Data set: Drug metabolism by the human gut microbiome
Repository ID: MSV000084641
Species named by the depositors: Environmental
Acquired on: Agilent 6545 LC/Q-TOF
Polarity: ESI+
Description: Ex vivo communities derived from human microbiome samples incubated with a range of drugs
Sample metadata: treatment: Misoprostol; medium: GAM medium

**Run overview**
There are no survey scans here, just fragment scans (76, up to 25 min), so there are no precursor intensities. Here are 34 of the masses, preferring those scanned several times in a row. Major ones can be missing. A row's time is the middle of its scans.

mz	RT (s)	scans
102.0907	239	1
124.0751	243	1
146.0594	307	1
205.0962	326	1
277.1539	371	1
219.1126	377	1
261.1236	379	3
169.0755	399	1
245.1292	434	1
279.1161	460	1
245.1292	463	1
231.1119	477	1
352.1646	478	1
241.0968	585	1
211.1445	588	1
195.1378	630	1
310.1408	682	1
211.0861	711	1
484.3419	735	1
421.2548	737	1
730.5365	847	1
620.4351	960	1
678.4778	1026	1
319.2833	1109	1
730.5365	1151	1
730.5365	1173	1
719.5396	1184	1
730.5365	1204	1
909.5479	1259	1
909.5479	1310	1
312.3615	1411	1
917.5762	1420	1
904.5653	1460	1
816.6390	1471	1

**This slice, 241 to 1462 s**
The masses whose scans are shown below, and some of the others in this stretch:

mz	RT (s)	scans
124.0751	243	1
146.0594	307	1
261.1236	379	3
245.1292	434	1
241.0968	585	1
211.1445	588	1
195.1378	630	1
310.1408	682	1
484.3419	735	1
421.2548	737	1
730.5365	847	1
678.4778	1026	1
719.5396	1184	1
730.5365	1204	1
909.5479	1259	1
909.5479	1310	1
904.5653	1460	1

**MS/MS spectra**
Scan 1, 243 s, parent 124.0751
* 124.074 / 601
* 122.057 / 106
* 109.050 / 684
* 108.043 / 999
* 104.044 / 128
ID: Ion C7H10NO+, likely [M+H]+ of C7H9NO; structure open.
Ranked candidates for C7H9NO [M+H]+: 4-(Methylamino)phenol, CNc1ccc(O)cc1, p=0.35 | none of these, p=0.65
Peak formulas, by exact mass: 124.074 = precursor | 108.043 = C6H6NO+

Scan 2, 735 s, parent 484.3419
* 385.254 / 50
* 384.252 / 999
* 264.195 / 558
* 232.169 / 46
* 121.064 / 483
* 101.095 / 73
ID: Tentative formulas, best first: C30H46NO4+, score 0.70. The first would be C30H45NO4 as [M+H]+. Assuming C30H46NO4+: fragments: 384.252 C24H34NO3+, 264.195 C16H26NO2+, 232.169 C15H22NO+, 121.064 C8H9O+, 101.095 C6H13O+.

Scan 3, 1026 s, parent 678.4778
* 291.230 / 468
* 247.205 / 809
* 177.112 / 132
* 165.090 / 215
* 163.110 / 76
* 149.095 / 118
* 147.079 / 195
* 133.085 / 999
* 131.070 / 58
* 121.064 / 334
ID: [M+NH4]+ of C35H64O11; a weak lead is CCCCCCCCCc1ccc(OCCOCCOCCOCCOCCOCCOCCOCCOCCOCCO)cc1 or something close to it. Class: Phenol ethers.
Ranked candidates for C35H64O11 [M+NH4]+: CCCCCCCCCc1ccc(OCCOCCOCCOCCOCCOCCOCCOCCOCCOCCO)cc1, p=0.18 | CC(C)CC(C)CC(C)c1ccc(OCCOCCOCCOCCOCCOCCOCCOCCOCCOCCO)cc1, p=0.06 | CCC(C)CCC(CC)c1ccc(OCCOCCOCCOCCOCCOCCOCCOCCOCCOCCO)cc1, p=0.06 | CCCCCCC(C)(C)c1ccc(OCCOCCOCCOCCOCCOCCOCCOCCOCCOCCO)cc1, p=0.04 | CC(C)CCCCCCc1ccc(OCCOCCOCCOCCOCCOCCOCCOCCOCCOCCO)cc1, p=0.03 | none of these, p=0.63
Peak formulas, by exact mass: 291.230 = C19H31O2+ | 247.205 = C17H27O+ | 177.112 = C8H17O4+ | 165.090 = C10H13O2+ | 163.110 = C11H15O+ | 149.095 = C10H13O+ | 147.079 = C10H11O+ | 133.085 = C6H13O3+ | 131.070 = C6H11O3+ | 121.064 = C8H9O+

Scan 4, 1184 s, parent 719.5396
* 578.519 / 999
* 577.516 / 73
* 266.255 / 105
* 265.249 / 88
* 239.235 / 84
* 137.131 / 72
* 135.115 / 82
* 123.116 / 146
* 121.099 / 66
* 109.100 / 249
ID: Ion formula probably C39H77NO8P+. What was isolated is the M+1 isotope of that ion.

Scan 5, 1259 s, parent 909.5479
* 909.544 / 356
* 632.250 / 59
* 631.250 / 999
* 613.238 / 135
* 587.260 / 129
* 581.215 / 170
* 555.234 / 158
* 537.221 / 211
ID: Ion C55H74N4NaO6+, likely [M+Na]+ of C55H74N4O6; structure open.
Peak formulas, by exact mass: 909.544 = precursor | 613.238 = C35H34N4NaO5+ | 581.215 = C34H30N4NaO4+

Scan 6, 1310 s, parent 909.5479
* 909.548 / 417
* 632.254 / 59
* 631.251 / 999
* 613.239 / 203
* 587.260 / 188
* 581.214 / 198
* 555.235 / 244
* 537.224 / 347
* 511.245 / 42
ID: Ion formula probably C55H74N4NaO6+. This scan alone may not settle the call.
Peak formulas, by exact mass: 909.548 = precursor | 613.239 = C35H34N4NaO5+ | 581.214 = C34H30N4NaO4+

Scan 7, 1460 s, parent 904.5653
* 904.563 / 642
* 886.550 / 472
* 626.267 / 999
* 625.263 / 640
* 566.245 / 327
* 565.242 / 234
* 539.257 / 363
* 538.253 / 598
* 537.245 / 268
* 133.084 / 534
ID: Mass differences fit H2O to 886.550.

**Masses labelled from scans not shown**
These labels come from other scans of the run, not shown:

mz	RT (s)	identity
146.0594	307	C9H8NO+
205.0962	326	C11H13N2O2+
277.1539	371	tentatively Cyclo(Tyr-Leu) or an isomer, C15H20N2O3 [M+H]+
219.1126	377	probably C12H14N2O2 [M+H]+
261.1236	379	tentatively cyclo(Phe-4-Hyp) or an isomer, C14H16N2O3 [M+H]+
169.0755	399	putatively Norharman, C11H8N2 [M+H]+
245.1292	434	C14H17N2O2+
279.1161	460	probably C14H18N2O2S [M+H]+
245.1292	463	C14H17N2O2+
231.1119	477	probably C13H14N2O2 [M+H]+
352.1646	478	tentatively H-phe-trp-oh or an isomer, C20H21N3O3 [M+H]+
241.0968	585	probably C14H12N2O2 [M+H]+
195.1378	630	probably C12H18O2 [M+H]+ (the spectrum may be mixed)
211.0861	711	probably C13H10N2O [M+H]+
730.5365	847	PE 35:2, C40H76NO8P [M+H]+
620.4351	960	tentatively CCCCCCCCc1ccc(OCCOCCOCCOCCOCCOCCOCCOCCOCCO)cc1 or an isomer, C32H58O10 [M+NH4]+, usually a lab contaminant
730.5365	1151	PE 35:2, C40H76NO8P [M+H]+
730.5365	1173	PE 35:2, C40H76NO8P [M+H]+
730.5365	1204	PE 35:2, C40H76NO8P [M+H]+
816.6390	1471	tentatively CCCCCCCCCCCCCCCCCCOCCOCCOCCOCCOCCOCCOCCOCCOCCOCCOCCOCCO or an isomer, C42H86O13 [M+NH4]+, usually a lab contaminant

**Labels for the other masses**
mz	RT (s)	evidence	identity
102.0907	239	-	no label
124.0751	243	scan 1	probably C7H9NO [M+H]+
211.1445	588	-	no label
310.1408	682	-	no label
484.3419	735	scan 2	no label
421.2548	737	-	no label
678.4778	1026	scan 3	tentatively CCCCCCCCCc1ccc(OCCOCCOCCOCCOCCOCCOCCOCCOCCOCCO)cc1 or an isomer, C35H64O11 [M+NH4]+, usually a lab contaminant
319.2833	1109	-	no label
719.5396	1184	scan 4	perhaps an isotope peak of C39H77NO8P+
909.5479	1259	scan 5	probably C55H74N4O6 [M+Na]+
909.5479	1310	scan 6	tentatively C55H74N4NaO6+
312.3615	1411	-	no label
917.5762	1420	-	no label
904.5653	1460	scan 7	no label